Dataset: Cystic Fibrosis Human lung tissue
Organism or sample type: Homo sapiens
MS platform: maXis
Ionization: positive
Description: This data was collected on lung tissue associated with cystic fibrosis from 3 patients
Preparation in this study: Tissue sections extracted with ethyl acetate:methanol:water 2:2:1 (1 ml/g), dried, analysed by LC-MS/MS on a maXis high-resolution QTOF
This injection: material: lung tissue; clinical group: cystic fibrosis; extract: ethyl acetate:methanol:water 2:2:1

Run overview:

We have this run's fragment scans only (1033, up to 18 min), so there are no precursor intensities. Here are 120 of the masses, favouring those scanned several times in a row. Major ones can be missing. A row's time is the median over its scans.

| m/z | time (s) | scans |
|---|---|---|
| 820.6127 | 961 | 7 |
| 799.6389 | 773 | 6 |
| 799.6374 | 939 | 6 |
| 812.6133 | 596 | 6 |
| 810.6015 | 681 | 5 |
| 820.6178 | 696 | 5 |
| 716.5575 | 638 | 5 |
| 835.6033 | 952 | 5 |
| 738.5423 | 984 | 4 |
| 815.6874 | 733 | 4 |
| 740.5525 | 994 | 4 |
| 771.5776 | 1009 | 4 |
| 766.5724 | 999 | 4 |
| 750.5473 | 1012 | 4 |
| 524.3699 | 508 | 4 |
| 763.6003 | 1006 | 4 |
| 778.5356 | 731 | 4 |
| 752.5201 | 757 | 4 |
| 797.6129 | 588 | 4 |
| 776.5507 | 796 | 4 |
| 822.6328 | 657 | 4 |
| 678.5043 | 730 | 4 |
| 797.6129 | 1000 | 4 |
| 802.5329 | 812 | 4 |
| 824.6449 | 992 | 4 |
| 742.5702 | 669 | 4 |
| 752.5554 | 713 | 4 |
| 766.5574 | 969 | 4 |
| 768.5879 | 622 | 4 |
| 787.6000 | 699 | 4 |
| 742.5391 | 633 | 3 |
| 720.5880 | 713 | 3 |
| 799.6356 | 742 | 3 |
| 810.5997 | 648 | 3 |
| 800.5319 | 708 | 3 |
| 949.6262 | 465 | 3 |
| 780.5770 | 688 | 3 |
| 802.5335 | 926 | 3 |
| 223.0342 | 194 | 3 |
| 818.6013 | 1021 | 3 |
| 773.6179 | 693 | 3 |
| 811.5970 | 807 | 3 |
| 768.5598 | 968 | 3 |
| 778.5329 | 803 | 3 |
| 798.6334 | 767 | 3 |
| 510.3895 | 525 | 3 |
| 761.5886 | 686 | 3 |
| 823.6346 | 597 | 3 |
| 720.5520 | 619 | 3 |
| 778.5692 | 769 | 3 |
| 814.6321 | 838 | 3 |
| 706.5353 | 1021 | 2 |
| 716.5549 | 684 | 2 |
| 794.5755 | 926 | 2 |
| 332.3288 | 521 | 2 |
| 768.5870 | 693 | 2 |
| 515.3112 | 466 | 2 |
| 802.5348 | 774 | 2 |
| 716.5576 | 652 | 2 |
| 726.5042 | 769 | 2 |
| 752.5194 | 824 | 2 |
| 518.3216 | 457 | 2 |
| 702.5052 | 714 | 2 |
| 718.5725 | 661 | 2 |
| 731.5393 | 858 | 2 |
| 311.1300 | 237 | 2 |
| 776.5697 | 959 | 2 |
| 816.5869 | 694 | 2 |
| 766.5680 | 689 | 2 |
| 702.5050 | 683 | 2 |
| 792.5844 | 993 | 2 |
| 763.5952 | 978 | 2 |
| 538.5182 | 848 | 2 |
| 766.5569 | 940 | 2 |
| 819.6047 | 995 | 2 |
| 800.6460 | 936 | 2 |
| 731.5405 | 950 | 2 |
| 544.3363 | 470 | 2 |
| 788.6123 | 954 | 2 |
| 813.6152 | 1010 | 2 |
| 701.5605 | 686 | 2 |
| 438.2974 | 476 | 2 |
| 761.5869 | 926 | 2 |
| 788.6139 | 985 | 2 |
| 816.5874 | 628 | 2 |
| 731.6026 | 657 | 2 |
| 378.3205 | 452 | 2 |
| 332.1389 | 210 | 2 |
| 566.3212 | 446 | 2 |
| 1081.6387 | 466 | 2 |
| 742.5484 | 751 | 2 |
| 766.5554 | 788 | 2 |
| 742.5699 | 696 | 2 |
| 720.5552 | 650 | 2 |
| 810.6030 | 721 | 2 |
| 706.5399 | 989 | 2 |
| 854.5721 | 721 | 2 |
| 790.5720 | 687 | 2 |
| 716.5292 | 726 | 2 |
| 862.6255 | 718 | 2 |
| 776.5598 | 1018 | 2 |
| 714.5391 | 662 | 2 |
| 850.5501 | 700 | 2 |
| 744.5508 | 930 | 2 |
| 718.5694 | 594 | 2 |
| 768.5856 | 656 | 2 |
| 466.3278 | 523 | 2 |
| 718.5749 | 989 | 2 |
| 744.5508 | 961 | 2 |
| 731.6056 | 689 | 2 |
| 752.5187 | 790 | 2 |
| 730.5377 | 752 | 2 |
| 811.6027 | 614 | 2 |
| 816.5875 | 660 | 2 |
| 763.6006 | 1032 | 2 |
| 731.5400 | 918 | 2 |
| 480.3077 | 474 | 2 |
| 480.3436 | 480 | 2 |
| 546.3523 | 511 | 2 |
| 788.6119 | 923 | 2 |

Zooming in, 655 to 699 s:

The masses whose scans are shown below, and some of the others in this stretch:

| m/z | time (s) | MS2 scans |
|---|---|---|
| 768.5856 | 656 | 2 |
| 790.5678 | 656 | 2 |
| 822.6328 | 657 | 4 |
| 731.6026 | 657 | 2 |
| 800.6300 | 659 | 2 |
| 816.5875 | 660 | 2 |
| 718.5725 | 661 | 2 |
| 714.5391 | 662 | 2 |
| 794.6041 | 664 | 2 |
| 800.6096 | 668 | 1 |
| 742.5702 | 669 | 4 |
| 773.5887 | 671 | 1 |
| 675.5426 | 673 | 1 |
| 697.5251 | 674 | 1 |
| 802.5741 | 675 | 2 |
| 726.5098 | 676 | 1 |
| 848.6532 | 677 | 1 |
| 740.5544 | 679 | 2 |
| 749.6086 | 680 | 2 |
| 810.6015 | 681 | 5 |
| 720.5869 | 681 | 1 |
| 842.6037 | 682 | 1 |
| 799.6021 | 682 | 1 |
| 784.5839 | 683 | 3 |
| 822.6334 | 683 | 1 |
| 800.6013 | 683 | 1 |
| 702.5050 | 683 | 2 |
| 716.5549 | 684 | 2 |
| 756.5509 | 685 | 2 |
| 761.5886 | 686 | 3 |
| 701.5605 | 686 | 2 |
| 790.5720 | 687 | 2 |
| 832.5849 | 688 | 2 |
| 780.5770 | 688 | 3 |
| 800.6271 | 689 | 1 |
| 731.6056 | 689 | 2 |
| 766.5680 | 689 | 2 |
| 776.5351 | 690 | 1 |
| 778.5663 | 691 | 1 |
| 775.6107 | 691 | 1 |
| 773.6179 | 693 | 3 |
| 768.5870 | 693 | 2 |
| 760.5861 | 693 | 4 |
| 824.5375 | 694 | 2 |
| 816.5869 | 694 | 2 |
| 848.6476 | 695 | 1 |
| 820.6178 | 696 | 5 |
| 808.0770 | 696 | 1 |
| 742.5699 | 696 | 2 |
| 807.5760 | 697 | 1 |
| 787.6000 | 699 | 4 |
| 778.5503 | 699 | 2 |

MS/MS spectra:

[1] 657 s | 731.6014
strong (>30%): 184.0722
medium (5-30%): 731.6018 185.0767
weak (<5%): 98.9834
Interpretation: Ion formula C41H84N2O6P+; adduct and structure open. Estimated probability 0.92. Class: Sphingolipids. A better scan would help confirm this.

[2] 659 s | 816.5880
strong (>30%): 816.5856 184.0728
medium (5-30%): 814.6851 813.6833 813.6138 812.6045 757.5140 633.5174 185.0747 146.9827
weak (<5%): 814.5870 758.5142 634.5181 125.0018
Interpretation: Tentative composition C46H84NNaO7P+. Estimated probability 0.77. Class: Glycerophospholipids.
Fragment ions:
- 757.5140 C43H75NaO7P+
- 816.5856 precursor

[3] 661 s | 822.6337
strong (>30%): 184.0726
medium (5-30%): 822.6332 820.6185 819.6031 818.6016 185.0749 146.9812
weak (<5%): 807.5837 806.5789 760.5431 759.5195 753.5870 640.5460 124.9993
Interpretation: Likely formula C48H88NO7P ([M+H]+, ion C48H89NO7P+). Estimated probability 0.89. Class: Glycerophospholipids. A better scan would help confirm this.

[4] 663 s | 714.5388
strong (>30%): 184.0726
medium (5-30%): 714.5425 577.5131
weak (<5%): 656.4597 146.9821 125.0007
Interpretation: Candidate ion formulas, none certain: C38H78NNaO7P+, score 0.39. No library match.

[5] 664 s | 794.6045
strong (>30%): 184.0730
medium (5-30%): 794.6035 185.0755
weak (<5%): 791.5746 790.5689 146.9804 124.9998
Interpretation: Tentative composition C46H85NO7P+. Estimated probability 0.63. Class: Glycerophospholipids.

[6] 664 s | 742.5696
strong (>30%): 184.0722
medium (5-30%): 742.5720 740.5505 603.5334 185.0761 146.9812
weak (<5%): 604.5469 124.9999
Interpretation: Likely formula C42H80NO7P ([M+H]+, ion C42H81NO7P+). A better scan would help confirm this. Estimated probability 0.86.
Fragment ions:
- 603.5334 C39H71O4+
- 742.5720 precursor

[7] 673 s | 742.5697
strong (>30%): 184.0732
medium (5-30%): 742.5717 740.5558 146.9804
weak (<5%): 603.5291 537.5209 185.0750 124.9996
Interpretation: Tentatively the lipid PC O-34:3 (C42H80NO7P, [M+H]+). A better scan would help confirm this. Estimated probability 0.61.

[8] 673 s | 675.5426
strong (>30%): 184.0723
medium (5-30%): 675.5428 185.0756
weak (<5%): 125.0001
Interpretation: Fragments are those of a sphingomyelin. Mass fits SM 32:1;O2, C37H75N2O6P, as [M+H]+.

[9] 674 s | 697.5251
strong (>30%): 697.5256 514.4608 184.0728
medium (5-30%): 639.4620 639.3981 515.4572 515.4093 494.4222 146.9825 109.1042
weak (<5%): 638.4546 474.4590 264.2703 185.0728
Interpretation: Appears at about the same time as scan 8, and together they fit one molecule, C37H75N2O6P, as [M+H]+ there and [M+Na]+ here. The ion is then C37H75N2NaO6P+.
Fragment ions:
- 264.2703 C18H34N+
- 638.4546 C34H66NNaO6P+
- 697.5256 precursor

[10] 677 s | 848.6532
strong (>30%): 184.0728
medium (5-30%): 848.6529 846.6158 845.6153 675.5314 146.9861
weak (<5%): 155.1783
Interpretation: Likely formula C50H90NO7P ([M+H]+, ion C50H91NO7P+). Estimated probability 0.72.
Fragment ions:
- 155.1783 C11H23+
- 675.5314 C38H76O7P+
- 848.6529 precursor

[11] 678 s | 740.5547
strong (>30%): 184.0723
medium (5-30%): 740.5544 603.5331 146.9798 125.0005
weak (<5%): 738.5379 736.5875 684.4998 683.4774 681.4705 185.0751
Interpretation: Tentative composition C42H79NO7P+. This ion alone may not settle the call. Estimated probability 0.52.
Fragment ions:
- 603.5331 C39H71O4+
- 740.5544 precursor

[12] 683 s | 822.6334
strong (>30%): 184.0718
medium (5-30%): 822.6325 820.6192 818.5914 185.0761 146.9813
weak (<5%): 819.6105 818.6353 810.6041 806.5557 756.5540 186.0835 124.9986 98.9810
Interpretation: Likely formula C48H88NO7P ([M+H]+, ion C48H89NO7P+). Estimated probability 0.92. Class: Glycerophospholipids. A better scan would help confirm this.

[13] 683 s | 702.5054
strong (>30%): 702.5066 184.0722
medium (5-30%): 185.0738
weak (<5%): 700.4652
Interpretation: Likely formula C38H72NO8P ([M+H]+, ion C38H73NO8P+). Estimated probability 0.86. Class: Glycerophospholipids.

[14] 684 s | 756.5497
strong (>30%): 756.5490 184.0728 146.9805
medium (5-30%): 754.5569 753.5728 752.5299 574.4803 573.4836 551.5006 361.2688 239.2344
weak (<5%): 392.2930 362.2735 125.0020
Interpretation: Likely formula C42H78NO8P ([M+H]+, ion C42H79NO8P+). Estimated probability 0.77. Class: Glycerophospholipids. A better scan would help confirm this.
Fragment ions:
- 239.2344 C16H31O+
- 551.5006 C35H67O4+
- 574.4803 C36H64NO4+
- 756.5490 precursor

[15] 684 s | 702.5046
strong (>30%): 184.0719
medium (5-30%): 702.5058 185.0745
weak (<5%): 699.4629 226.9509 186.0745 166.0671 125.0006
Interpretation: PC 30:2, C38H72NO8P, [M+H]+; phosphatidylcholine by its class-specific fragments.

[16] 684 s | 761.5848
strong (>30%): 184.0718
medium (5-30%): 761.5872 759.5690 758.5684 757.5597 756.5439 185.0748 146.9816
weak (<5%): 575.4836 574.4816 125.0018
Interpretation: Likely the lipid PC 34:1 (C42H82NO8P, [M+H]+). The selected precursor is its M+1 isotope peak. Estimated probability 0.74.

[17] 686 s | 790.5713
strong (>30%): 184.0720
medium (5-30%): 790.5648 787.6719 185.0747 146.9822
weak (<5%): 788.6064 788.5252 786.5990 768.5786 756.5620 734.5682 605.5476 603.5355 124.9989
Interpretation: Tentative composition C44H82NNaO7P+. Estimated probability 0.74. Class: Glycerophospholipids.

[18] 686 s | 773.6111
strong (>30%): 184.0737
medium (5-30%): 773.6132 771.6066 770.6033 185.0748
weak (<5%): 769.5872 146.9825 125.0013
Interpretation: Likely the lipid SM 38:2;O3 (C43H85N2O7P, [M+H]+). Estimated probability 0.83.

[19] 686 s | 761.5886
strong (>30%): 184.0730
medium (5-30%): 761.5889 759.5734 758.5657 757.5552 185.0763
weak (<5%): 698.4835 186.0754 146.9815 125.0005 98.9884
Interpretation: Likely the lipid PC 34:1 (C42H82NO8P, [M+H]+). The selected precursor is its M+1 isotope peak. Estimated probability 0.71.

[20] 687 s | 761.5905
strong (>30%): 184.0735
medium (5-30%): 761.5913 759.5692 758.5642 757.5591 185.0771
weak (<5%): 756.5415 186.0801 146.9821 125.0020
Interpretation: Likely the lipid PC 34:1 (C42H82NO8P, [M+H]+). The selected precursor is its M+1 isotope peak. Estimated probability 0.80.

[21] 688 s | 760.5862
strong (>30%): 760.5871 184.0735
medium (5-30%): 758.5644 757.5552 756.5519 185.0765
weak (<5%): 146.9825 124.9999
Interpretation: Likely formula C42H82NO8P ([M+H]+, ion C42H83NO8P+). Estimated probability 0.96. Class: Glycerophospholipids.

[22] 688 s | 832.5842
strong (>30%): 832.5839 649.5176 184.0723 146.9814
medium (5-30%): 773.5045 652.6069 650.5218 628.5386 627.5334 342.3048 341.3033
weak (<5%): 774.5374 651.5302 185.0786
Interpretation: Tentative composition C46H84NNaO8P+. Estimated probability 0.61. Class: Glycerophospholipids.
Fragment ions:
- 341.3033 C21H41O3+
- 773.5045 C43H75NaO8P+
- 832.5839 precursor

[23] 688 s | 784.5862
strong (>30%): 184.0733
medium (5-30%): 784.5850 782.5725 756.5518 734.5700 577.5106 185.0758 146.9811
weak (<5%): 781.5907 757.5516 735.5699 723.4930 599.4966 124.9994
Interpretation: Likely formula C44H82NO8P ([M+H]+, ion C44H83NO8P+). Estimated probability 0.95. Class: Glycerophospholipids.
Fragment ions:
- 734.5700 C40H81NO8P+
- 756.5518 C42H79NO8P+
- 784.5850 precursor

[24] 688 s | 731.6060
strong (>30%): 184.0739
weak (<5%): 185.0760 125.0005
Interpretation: Ion formula C41H84N2O6P+; adduct and structure open. Estimated probability 1.00. Class: Sphingolipids.

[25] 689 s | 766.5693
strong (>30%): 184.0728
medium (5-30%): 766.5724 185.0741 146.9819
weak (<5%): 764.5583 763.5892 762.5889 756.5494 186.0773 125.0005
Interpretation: Ion formula C44H81NO7P+; adduct and structure open. Estimated probability 1.00. Class: Glycerophospholipids.

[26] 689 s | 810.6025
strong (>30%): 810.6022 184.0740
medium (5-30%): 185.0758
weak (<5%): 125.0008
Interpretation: Likely formula C46H84NO8P ([M+H]+, ion C46H85NO8P+). Estimated probability 0.97. Class: Glycerophospholipids.

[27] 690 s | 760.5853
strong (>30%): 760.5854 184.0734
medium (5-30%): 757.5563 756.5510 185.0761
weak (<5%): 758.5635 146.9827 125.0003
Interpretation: Likely formula C42H82NO8P ([M+H]+, ion C42H83NO8P+). Estimated probability 0.96.

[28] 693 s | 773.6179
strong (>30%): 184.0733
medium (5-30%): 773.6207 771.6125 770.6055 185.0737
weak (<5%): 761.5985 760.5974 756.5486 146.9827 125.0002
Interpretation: Likely the lipid SM 38:2;O3 (C43H85N2O7P, [M+H]+). Estimated probability 0.82.

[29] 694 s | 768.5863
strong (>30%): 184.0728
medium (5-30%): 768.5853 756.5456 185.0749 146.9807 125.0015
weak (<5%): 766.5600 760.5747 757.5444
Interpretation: Tentative composition C44H83NO7P+. Estimated probability 0.86. Class: Glycerophospholipids. A better scan would help confirm this.

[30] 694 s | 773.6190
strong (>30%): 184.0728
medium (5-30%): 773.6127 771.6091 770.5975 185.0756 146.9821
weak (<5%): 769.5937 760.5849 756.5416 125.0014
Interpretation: Likely the lipid SM 38:2;O3 (C43H85N2O7P, [M+H]+). A better scan would help confirm this. Estimated probability 0.79.

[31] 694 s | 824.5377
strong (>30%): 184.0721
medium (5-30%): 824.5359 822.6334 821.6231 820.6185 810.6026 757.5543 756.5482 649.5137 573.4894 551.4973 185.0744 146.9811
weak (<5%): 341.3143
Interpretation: Tentative composition C45H79NO10P+. Estimated probability 0.52.
Fragment ions:
- 573.4894 C37H65O4+
- 824.5359 precursor

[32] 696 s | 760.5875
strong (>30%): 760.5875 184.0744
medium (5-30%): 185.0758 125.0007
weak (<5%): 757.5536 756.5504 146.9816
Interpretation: Likely formula C42H82NO8P ([M+H]+, ion C42H83NO8P+). Estimated probability 0.98. Class: Glycerophospholipids.

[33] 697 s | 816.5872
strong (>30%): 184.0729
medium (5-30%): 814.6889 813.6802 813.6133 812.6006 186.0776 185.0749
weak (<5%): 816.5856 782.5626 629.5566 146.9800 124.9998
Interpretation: Tentative composition C46H84NNaO7P+. Estimated probability 0.72. Class: Glycerophospholipids. A better scan would help confirm this.

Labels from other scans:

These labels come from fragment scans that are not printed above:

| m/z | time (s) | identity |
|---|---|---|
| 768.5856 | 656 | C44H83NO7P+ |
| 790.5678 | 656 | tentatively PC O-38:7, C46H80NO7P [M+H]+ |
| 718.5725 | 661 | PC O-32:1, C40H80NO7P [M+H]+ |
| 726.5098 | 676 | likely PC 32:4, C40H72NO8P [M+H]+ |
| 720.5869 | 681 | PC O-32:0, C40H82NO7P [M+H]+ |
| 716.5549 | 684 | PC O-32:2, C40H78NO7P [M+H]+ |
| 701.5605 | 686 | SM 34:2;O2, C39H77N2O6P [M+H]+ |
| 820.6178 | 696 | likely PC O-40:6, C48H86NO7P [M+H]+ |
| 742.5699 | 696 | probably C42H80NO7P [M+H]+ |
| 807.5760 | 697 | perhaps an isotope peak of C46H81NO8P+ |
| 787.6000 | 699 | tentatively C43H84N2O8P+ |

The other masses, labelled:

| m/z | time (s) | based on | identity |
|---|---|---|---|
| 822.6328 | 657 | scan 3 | probably C48H88NO7P [M+H]+ |
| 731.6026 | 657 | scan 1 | probably C41H84N2O6P+ |
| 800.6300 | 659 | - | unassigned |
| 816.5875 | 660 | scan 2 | tentatively C46H84NNaO7P+ |
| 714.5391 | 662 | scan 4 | unassigned |
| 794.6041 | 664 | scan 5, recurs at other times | tentatively C46H85NO7P+ (perhaps background, or a peak's tail) |
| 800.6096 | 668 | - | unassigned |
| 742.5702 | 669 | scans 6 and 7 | tentatively PC O-34:3, C42H80NO7P [M+H]+ |
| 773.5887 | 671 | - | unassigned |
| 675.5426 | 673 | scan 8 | SM 32:1;O2, C37H75N2O6P [M+H]+ |
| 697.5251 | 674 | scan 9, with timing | probably [M+Na]+ of the molecule that gives 675.5426 (SM 32:1;O2) |
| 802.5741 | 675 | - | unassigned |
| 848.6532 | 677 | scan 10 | probably C50H90NO7P [M+H]+ |
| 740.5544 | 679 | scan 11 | tentatively C42H79NO7P+ |
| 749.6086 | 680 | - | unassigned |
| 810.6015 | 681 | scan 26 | probably C46H84NO8P [M+H]+ |
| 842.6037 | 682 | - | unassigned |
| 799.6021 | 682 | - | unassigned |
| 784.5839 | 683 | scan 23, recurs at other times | probably C44H82NO8P [M+H]+ (perhaps background, or a peak's tail) |
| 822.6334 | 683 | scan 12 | probably C48H88NO7P [M+H]+ |
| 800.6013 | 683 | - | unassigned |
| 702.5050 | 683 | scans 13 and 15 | PC 30:2, C38H72NO8P [M+H]+ |
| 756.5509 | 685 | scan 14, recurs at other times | probably C42H78NO8P [M+H]+ (perhaps background, or a peak's tail) |
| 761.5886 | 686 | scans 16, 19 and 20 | perhaps an isotope peak of C42H83NO8P+ |
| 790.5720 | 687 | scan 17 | tentatively C44H82NNaO7P+ |
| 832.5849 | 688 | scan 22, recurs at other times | tentatively C46H84NNaO8P+ (perhaps background, or a peak's tail) |
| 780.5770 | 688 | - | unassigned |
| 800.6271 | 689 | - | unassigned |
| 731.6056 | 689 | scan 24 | C41H84N2O6P+ |
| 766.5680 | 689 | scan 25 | C44H81NO7P+ |
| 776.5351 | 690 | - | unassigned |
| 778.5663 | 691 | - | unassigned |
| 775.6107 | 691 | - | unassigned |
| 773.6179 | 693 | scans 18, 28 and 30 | likely SM 38:2;O3, C43H85N2O7P [M+H]+ |
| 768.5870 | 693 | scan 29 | tentatively C44H83NO7P+ |
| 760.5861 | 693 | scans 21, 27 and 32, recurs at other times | probably C42H82NO8P [M+H]+ (perhaps background, or a peak's tail) |
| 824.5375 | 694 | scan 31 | tentatively C45H79NO10P+ |
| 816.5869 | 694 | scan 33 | tentatively C46H84NNaO7P+ |
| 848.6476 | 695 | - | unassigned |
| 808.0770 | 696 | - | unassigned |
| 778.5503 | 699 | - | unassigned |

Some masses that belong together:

- At 673 s, 2 masses probably come from one molecule, SM 32:1;O2 (C37H75N2O6P): 675.5426 [M+H]+ and 697.5251 [M+Na]+.